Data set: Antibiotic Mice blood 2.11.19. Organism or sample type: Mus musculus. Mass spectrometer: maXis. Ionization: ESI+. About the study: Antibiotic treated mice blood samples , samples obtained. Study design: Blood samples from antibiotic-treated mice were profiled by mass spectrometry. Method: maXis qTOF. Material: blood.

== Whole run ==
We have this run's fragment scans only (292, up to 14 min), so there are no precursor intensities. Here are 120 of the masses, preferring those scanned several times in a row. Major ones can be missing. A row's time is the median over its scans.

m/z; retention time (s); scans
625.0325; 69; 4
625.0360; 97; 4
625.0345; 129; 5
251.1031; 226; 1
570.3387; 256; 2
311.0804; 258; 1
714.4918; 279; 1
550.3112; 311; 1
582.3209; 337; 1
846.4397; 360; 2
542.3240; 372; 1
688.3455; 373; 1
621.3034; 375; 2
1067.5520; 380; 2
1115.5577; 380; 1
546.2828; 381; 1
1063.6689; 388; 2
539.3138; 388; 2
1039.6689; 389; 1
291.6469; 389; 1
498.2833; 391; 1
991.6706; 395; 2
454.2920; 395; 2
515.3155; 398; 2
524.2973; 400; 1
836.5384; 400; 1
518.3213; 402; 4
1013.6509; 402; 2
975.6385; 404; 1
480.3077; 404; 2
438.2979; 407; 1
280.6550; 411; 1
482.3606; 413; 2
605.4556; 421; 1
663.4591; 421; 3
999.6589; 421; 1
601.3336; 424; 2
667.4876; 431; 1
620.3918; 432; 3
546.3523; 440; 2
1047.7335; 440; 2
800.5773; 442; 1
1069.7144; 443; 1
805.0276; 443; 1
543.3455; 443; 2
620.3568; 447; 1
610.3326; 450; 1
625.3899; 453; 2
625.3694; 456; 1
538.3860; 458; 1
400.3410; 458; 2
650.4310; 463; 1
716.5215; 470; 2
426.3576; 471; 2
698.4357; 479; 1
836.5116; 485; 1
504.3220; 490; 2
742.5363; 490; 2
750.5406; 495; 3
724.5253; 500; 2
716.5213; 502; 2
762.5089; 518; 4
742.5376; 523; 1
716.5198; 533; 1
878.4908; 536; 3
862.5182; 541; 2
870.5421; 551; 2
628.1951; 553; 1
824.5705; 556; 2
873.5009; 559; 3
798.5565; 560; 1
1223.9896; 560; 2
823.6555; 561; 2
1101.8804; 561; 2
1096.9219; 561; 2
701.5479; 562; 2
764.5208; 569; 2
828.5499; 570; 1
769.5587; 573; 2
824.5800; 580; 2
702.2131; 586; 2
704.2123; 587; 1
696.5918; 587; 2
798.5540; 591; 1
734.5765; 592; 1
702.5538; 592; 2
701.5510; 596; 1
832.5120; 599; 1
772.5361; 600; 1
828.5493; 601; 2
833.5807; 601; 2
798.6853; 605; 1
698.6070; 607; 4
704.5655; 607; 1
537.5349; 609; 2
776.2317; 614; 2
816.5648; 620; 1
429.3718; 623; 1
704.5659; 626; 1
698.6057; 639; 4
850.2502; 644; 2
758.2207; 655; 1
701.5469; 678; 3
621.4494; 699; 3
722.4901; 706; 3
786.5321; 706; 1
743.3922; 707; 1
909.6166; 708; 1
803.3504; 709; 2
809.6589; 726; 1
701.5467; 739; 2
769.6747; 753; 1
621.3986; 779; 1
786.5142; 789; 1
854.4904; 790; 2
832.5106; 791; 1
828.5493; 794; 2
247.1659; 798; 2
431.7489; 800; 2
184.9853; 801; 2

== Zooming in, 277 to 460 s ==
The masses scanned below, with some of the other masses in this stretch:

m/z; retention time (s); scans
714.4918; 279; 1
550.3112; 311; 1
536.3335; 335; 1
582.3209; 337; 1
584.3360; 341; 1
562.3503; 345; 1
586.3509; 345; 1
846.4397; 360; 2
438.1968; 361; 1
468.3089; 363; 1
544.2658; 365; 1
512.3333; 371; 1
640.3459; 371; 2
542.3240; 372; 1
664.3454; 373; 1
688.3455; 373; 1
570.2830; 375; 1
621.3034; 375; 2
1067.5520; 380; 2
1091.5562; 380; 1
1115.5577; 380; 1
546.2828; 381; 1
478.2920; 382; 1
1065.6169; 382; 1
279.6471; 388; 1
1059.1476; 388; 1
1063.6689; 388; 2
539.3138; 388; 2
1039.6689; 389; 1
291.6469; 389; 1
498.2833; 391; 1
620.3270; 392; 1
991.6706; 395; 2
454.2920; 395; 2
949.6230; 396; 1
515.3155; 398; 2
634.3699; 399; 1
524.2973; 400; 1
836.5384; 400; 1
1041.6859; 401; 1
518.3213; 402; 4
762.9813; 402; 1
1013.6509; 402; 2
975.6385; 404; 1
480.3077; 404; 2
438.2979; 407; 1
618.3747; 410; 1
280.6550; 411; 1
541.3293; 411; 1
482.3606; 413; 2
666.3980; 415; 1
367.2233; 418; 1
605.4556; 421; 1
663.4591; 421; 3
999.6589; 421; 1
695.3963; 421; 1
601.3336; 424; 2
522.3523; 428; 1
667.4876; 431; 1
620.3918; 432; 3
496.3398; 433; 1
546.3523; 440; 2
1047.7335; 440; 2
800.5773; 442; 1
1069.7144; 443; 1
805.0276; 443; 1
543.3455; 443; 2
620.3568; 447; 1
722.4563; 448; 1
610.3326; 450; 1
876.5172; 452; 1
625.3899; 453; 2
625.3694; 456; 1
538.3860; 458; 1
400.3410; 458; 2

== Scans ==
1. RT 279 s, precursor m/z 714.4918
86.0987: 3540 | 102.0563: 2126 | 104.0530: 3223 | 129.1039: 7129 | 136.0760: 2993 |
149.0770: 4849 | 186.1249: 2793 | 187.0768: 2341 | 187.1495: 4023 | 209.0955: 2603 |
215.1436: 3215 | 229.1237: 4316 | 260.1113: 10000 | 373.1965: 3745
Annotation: Unassigned.

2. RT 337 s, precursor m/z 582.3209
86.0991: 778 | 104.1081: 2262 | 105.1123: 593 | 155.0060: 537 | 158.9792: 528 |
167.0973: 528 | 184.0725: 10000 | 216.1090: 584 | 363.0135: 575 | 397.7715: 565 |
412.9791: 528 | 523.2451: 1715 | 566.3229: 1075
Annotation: Tentative composition C28H50NNaO8P+. Likely class: Glycerophospholipids. Another ion of the same compound would help confirm this.
Fragment ions: m/z 523.2451 C25H41NaO8P+ (loss of C3H9N); m/z 104.1081 C5H14NO+

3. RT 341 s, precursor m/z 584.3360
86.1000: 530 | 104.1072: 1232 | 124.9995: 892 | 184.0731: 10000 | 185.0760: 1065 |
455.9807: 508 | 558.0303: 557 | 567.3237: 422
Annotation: Tentatively the lipid LPC 22:6;O (C30H50NO8P, [M+H]+).
Fragment ions: m/z 124.9995 C2H6O4P+; m/z 104.1072 C5H14NO+

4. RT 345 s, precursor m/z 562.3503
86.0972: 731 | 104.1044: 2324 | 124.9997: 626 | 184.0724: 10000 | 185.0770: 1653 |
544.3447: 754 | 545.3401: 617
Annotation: Ion C28H53NO8P+, likely [M+H]+ of C28H52NO8P; structure open. Likely class: Glycerophospholipids. A better scan would help confirm this.
Fragment ions: m/z 124.9997 C2H6O4P+; m/z 86.0972 C5H12N+

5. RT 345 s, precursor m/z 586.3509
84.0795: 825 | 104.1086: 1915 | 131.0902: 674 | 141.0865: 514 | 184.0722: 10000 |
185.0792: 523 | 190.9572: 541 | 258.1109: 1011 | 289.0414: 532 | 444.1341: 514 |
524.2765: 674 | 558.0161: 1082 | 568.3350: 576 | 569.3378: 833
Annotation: Likely the lipid PC 22:4 (C30H52NO8P, [M+H]+).
Fragment ions: m/z 568.3350 C30H51NO7P+ (loss of H2O); m/z 524.2765 C27H43NO7P+; m/z 185.0792 C9H13O4+; m/z 84.0795 C5H10N+

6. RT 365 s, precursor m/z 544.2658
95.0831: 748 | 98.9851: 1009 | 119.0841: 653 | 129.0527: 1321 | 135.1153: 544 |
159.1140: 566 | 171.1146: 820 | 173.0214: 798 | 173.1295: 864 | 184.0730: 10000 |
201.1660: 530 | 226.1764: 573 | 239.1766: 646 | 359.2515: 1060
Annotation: Likely the lipid LPS 20:5 (C26H42NO9P, [M+H]+). A better scan would help confirm this.
Fragment ions: m/z 239.1766 C11H28O3P+; m/z 173.0214 C3H10O6P+; m/z 135.1153 C10H15+; m/z 119.0841 C9H11+; m/z 98.9851 H4O4P+

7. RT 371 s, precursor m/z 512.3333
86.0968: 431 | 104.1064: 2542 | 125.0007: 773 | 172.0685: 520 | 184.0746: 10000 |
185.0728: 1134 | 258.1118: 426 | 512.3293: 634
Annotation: Tentative composition C24H51NO8P+. This spectrum alone may not be enough to confirm it.
Fragment ions: m/z 512.3293 C24H51NO8P+ precursor; m/z 125.0007 C2H6O4P+; m/z 104.1064 C5H14NO+; m/z 86.0968 C5H12N+

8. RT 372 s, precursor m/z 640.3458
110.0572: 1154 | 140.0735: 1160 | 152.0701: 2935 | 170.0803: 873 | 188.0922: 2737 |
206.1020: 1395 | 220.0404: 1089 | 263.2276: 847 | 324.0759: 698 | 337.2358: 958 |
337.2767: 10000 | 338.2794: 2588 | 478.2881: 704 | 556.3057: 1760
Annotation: Tentatively CCCCCC=CCC=CCCCCCCCC(=O)OCC(O)COP(=O)(O)OCCNCC1(O)OCC(O)C(O)C1O or a related isomer (C29H54NO12P, [M+H]+). Likely class: Glycerophospholipids.
Ranked candidates for C29H54NO12P [M+H]+: CCCCCC=CCC=CCCCCCCCC(=O)OCC(O)COP(=O)(O)OCCNCC1(O)OCC(O)C(O)C1O: 44%; CCCCCC=CCC=CCCCCCCCC(=O)OC(CO)COP(=O)(O)OCCNCC1(O)OCC(O)C(O)C1O: 27%; Hexosyl LPE 18:2, CCCCCC=CCC=CCCCCCCCC(=O)OC(CO)COP(=O)(O)OCCNC1OC(CO)C(O)C(O)C1O: 6%; other: 23%
Fragment ions: m/z 478.2881 C23H45NO7P+; m/z 337.2358 C20H33O4+; m/z 324.0759 C18H15NO3P+; m/z 206.1020 C8H16NO5+; m/z 188.0922 C8H14NO4+; m/z 170.0803 C8H12NO3+; m/z 152.0701 C8H10NO2+

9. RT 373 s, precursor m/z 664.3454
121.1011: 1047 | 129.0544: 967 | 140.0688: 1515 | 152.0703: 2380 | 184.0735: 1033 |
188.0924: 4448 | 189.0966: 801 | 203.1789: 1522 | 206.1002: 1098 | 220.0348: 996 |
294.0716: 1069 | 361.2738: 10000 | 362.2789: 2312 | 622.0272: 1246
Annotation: Ion C31H55NO12P+, likely [M+H]+ of C31H54NO12P; structure open. A better scan would help confirm this.
Ranked candidates for C31H54NO12P [M+H]+: CCCCCC=CCC=CCC=CCC=CCCCC(=O)OC(CO)COP(=O)(O)OCCNCC1(O)OCC(O)C(O)C1O (in silico): 9%; CCCCCC=CCC=CCC=CCC=CCCCC(=O)OCC(O)COP(=O)(O)OCCNCC1(O)OCC(O)C(O)C1O (in silico): 5%; other: 86%
Fragment ions: m/z 361.2738 C23H37O3+; m/z 294.0716 C10H17NO7P+; m/z 220.0348 C7H11NO5P+; m/z 206.1002 C8H16NO5+; m/z 203.1789 C15H23+; m/z 188.0924 C8H14NO4+; m/z 152.0703 C8H10NO2+; m/z 129.0544 C6H9O3+; m/z 121.1011 C9H13+

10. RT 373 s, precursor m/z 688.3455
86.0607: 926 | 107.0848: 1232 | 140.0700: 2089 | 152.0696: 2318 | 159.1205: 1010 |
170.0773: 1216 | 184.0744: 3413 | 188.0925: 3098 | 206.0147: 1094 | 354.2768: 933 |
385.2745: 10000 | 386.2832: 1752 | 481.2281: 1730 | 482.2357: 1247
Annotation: Tentative composition C33H55NO12P+.
Ranked candidates for C33H54NO12P [M+H]+: CCC=CCC=CCC=CCC=CCC=CCC=CCCC(=O)OCC(O)COP(=O)(O)OCCNCC1(O)OCC(O)C(O)C1O: 20%; CCC=CCC=CCC=CCC=CCC=CCC=CCCC(=O)OC(CO)COP(=O)(O)OCCNCC1(O)OCC(O)C(O)C1O: 10%; other: 70%
Fragment ions: m/z 386.2832 C21H41NO3P+; m/z 385.2745 C25H37O3+; m/z 188.0925 C8H14NO4+; m/z 152.0696 C8H10NO2+; m/z 140.0700 C7H10NO2+; m/z 107.0848 C8H11+; m/z 86.0607 C4H8NO+

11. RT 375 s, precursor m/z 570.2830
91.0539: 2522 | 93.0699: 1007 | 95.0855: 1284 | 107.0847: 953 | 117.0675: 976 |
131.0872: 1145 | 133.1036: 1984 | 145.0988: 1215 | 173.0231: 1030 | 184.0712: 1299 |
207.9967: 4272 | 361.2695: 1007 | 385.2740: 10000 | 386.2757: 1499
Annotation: Tentative composition C28H45NO9P+. Likely class: Glycerophospholipids.
Fragment ions: m/z 385.2740 C25H37O3+; m/z 107.0847 C8H11+; m/z 95.0855 C7H11+; m/z 93.0699 C7H9+; m/z 91.0539 C7H7+

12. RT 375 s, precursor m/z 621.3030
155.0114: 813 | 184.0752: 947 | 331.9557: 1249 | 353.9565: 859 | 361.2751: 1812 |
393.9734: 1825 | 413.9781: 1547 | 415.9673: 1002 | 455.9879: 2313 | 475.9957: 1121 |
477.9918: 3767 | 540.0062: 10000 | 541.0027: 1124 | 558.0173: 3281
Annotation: Ion formula C29H50O12P+; adduct and structure open. A better scan would help confirm this. Some main peaks are unassigned, so the spectrum may be mixed.

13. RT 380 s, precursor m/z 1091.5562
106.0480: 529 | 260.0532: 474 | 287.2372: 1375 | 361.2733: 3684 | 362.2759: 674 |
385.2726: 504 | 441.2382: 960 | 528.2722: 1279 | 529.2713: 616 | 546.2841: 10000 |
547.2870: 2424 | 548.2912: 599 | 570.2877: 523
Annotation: Ion formula C52H89N2O18P2+; adduct and structure open. Another ion of the same compound would help confirm this. Some main peaks are unassigned, so the spectrum may be mixed.

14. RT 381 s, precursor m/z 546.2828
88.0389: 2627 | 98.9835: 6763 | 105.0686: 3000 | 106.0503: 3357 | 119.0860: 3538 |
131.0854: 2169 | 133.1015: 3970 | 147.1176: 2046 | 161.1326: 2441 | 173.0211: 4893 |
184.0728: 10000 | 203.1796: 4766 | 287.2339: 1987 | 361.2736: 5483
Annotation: Tentatively the lipid LPS 20:4 (C26H44NO9P, [M+H]+).
Fragment ions: m/z 361.2736 C23H37O3+; m/z 287.2339 C20H31O+; m/z 203.1796 C15H23+; m/z 173.0211 C3H10O6P+; m/z 161.1326 C12H17+; m/z 147.1176 C11H15+; m/z 133.1015 C10H13+; m/z 131.0854 C10H11+; m/z 119.0860 C9H11+; m/z 106.0503 C3H8NO3+; m/z 105.0686 C8H9+; m/z 98.9835 H4O4P+; m/z 88.0389 C3H6NO2+

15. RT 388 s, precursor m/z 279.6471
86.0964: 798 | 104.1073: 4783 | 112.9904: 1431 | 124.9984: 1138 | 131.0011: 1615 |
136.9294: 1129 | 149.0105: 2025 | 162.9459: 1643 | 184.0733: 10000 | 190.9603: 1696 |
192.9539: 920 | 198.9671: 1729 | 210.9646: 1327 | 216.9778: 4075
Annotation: Not annotated.

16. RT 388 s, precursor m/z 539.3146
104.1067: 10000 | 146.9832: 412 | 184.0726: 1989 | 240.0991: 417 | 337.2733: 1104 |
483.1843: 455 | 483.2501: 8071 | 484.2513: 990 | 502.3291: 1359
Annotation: Mass differences fit C4H8 to 483.2501. By mass alone: 104.1067 C5H14NO+. Commonly read as 104.1067 (choline), though other structures fit.

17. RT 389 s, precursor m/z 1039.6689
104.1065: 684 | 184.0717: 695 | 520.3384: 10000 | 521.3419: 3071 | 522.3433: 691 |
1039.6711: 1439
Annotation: Tentative composition C52H101N2O14P2+. A better scan would help confirm this. Some main peaks are unassigned, so the spectrum may be mixed.

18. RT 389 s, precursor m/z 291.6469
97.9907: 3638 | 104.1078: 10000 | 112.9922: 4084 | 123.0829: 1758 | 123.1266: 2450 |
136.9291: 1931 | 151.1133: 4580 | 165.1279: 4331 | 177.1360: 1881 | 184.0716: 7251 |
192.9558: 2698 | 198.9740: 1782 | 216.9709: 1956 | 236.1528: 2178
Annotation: Unassigned.

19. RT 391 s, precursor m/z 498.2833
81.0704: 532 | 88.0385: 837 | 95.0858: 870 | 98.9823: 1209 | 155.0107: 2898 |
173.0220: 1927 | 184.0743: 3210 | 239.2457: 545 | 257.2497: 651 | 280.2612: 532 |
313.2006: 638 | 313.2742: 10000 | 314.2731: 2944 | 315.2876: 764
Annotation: Likely the lipid LPS 16:0 (C22H44NO9P, [M+H]+).
Fragment ions: m/z 315.2876 C19H39O3+; m/z 313.2742 C19H37O3+; m/z 313.2006 C17H29O5+; m/z 280.2612 C18H34NO+; m/z 155.0107 C3H8O5P+; m/z 95.0858 C7H11+; m/z 88.0385 C3H6NO2+; m/z 81.0704 C6H9+

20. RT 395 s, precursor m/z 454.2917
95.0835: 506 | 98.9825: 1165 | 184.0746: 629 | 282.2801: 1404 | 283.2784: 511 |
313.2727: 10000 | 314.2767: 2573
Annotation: Ion formula C21H45NO7P+; adduct and structure open. Likely class: Glycerophospholipids. A better scan would help confirm this.
Fragment ions: m/z 313.2727 C19H37O3+; m/z 282.2801 C18H36NO+

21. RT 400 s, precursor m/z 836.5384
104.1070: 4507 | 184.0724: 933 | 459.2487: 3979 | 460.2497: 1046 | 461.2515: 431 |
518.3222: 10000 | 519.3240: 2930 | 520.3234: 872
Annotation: Tentative composition C46H79NO10P+. A better scan would help confirm this.
Fragment ions: m/z 518.3222 C26H49NO7P+; m/z 104.1070 C5H14NO+

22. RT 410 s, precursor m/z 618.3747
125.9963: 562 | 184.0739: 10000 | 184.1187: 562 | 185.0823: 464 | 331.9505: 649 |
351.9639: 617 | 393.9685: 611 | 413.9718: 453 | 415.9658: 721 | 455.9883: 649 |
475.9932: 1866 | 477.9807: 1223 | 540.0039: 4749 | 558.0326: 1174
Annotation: Tentative composition C31H57NO9P+. Likely class: Glycerophospholipids.

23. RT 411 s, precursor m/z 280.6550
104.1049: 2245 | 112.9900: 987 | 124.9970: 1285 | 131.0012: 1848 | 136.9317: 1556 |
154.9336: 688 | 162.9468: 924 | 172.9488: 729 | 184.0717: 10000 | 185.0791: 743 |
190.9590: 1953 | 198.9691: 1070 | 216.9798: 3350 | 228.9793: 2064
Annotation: No confident match or formula.

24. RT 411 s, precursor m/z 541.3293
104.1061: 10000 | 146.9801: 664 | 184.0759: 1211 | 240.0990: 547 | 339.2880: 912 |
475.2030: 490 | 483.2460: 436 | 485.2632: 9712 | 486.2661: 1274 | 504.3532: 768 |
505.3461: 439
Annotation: Mass differences fit C4H8 to 485.2632. By mass alone: 104.1061 C5H14NO+. Commonly read as 104.1061 (choline), though other structures fit.

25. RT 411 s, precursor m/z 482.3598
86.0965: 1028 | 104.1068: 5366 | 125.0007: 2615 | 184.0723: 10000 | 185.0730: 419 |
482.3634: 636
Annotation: Likely the lipid LPC O-16:0 (C24H52NO6P, [M+H]+).
Fragment ions: m/z 482.3634 C24H53NO6P+ precursor; m/z 125.0007 C2H6O4P+; m/z 104.1068 C5H14NO+; m/z 86.0965 C5H12N+

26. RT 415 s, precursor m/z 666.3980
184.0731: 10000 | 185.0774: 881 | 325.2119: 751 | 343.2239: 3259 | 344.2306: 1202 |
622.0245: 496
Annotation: Tentatively the lipid PC 24:2;O3 (C32H60NO11P, [M+H]+).
Fragment ions: m/z 325.2119 C15H34O5P+

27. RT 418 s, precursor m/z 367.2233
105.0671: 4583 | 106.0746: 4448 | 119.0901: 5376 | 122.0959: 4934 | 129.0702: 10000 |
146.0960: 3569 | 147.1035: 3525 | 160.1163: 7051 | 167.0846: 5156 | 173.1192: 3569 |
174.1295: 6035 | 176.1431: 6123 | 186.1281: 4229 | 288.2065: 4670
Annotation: Tentative composition C17H36O6P+. This spectrum alone may not be enough to confirm it. Some main peaks are unassigned, so the spectrum may be mixed.

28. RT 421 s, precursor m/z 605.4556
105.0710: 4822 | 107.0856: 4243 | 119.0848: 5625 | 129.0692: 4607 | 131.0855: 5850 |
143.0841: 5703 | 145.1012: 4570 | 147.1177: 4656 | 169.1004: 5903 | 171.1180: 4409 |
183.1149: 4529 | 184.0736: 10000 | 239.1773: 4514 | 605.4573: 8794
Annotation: By mass alone: 147.1177 C11H15+, 145.1012 C11H13+, 131.0855 C10H11+, 107.0856 C8H11+.

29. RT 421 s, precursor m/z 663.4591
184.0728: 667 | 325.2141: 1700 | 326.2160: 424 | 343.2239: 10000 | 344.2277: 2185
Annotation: Tentative composition C40H64NaO6+. A better scan would help confirm this.

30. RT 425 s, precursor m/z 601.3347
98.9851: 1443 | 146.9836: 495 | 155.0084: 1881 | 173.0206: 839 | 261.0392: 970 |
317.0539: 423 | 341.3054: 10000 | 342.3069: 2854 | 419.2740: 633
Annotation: Likely the lipid LPI 18:0 (C27H53O12P, [M+H]+).
Fragment ions: m/z 341.3054 C21H41O3+; m/z 261.0392 C13H9O6+; m/z 173.0206 C3H10O6P+; m/z 146.9836 C4H4O4P+; m/z 98.9851 H4O4P+

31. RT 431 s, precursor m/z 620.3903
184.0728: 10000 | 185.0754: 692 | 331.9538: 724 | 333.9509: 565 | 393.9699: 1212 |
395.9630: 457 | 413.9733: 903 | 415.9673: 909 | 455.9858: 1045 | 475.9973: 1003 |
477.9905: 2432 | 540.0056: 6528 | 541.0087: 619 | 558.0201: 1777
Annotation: Tentative composition C31H59NO9P+.

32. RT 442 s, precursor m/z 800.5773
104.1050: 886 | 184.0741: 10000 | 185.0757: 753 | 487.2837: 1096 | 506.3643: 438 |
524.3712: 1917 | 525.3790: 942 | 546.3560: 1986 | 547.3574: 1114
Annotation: Likely the lipid PC 36:3;O (C44H82NO9P, [M+H]+).
Fragment ions: m/z 546.3560 C28H53NO7P+; m/z 524.3712 C26H55NO7P+; m/z 487.2837 C25H44O7P+

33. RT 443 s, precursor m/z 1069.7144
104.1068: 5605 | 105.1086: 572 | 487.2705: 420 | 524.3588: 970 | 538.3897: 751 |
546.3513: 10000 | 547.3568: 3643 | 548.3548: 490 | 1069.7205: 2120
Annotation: Ion formula C52H108N2NaO14P2+; adduct and structure open. Some main peaks are unassigned, so the spectrum may be mixed.

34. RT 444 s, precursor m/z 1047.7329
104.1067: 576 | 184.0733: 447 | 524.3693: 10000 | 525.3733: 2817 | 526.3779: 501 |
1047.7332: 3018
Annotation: Ion formula C52H109N2O14P2+; adduct and structure open. Some main peaks are unassigned, so the spectrum may be mixed.

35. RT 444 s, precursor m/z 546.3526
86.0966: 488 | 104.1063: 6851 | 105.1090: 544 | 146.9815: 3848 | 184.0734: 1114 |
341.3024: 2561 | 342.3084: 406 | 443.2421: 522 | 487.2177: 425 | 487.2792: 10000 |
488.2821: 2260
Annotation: C26H54NO7P, [M+Na]+: LPC 18:0 or an isomer (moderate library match). Belongs to lysophosphatidylcholine.
Fragment ions: m/z 487.2792 C23H45NaO7P+ (loss of C3H9N); m/z 341.3024 C21H41O3+; m/z 146.9815 C2H5NaO4P+; m/z 104.1063 C5H14NO+

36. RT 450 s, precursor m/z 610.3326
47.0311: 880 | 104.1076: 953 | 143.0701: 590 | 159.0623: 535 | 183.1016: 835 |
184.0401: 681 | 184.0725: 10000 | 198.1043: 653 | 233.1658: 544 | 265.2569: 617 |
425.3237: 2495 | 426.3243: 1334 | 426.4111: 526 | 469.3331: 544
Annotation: Tentatively the lipid PS 22:1;O (C28H52NO11P, [M+H]+).
Fragment ions: m/z 425.3237 C25H45O5+; m/z 184.0401 C11H6NO2+; m/z 183.1016 C10H15O3+; m/z 143.0701 C7H11O3+; m/z 104.1076 C5H14NO+

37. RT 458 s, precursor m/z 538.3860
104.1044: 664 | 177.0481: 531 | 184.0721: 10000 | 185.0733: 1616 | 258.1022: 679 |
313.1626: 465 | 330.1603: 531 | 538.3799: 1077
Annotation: Tentatively the lipid LPC 19:0 (C27H56NO7P, [M+H]+).

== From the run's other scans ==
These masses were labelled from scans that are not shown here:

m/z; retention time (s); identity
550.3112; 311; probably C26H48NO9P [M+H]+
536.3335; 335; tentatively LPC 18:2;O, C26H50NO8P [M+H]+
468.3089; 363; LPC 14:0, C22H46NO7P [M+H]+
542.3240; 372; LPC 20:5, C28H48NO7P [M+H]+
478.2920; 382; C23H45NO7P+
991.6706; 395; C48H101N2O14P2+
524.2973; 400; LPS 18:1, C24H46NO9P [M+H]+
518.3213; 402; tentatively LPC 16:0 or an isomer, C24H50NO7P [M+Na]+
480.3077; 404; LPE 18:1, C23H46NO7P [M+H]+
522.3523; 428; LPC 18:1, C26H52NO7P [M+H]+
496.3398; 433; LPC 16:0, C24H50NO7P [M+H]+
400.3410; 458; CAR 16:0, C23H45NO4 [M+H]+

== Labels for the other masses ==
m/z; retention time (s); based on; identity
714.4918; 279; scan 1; unknown
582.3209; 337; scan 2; tentatively C28H50NNaO8P+
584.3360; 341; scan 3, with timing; tentatively LPC 22:6;O, C30H50NO8P [M+H]+, though it may just be [M+Na]+ of the molecule that gives 562.3503 (C28H52NO8P)
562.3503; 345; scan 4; probably C28H52NO8P [M+H]+
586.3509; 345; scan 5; likely PC 22:4, C30H52NO8P [M+H]+
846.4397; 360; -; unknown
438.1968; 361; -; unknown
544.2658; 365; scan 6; likely LPS 20:5, C26H42NO9P [M+H]+
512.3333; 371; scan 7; tentatively C24H51NO8P+
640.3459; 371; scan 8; tentatively CCCCCC=CCC=CCCCCCCCC(=O)OCC(O)COP(=O)(O)OCCNCC1(O)OCC(O)C(O)C1O or an isomer, C29H54NO12P [M+H]+
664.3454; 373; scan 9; probably C31H54NO12P [M+H]+
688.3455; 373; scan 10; tentatively C33H55NO12P+
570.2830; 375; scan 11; tentatively C28H45NO9P+
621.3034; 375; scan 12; probably C29H50O12P+ (the spectrum may be mixed)
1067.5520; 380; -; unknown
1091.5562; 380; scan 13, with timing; probably [2M+H]+ of the molecule that gives 546.2828 (tentatively LPS 20:4)
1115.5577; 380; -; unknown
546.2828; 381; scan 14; tentatively LPS 20:4, C26H44NO9P [M+H]+
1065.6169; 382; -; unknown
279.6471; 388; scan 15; unknown
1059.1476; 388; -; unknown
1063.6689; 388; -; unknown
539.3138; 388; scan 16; unknown
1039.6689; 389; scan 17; tentatively C52H101N2O14P2+ (the spectrum may be mixed)
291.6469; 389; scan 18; unknown
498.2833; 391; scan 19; likely LPS 16:0, C22H44NO9P [M+H]+
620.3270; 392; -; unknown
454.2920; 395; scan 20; probably C21H45NO7P+
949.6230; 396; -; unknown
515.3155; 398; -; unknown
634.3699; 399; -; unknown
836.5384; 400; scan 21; tentatively C46H79NO10P+
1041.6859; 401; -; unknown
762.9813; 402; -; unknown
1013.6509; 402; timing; probably [2M+Na]+ of the molecule that gives 518.3213 (tentatively LPC 16:0 or an isomer)
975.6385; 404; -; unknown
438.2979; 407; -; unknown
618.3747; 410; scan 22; tentatively C31H57NO9P+
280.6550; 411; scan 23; unknown
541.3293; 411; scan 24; unknown
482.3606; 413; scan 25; likely LPC O-16:0, C24H52NO6P [M+H]+
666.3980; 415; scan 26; tentatively PC 24:2;O3, C32H60NO11P [M+H]+
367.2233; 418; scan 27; tentatively C17H36O6P+ (the spectrum may be mixed)
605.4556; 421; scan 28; unknown
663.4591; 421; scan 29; tentatively C40H64NaO6+
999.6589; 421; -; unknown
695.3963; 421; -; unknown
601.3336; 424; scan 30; likely LPI 18:0, C27H53O12P [M+H]+
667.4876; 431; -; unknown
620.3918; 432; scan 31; tentatively C31H59NO9P+
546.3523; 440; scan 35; tentatively LPC 18:0 or an isomer, C26H54NO7P [M+Na]+
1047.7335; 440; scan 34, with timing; probably [2M+H]+ of the molecule that gives 546.3523 (tentatively LPC 18:0 or an isomer)
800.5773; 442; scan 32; likely PC 36:3;O, C44H82NO9P [M+H]+
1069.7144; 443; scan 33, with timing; probably [2M+Na]+ of the molecule that gives 546.3523 (tentatively LPC 18:0 or an isomer)
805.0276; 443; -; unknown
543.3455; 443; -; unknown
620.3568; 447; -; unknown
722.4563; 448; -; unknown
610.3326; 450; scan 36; tentatively PS 22:1;O, C28H52NO11P [M+H]+
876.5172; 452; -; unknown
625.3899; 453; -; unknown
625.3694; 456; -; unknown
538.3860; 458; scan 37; tentatively LPC 19:0, C27H56NO7P [M+H]+

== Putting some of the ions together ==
- At 381 s, 2 masses probably come from one molecule, tentatively LPS 20:4 (C26H44NO9P): 546.2828 [M+H]+ and 1091.5562 [2M+H]+.
- At 402 s, 2 masses probably come from one molecule, tentatively LPC 16:0 or an isomer (C24H50NO7P): 518.3213 [M+Na]+ and 1013.6509 [2M+Na]+.
- At 440 s, 3 masses probably come from one molecule, tentatively LPC 18:0 or an isomer (C26H54NO7P): 546.3523 [M+Na]+, 1047.7335 [2M+H]+ and 1069.7144 [2M+Na]+.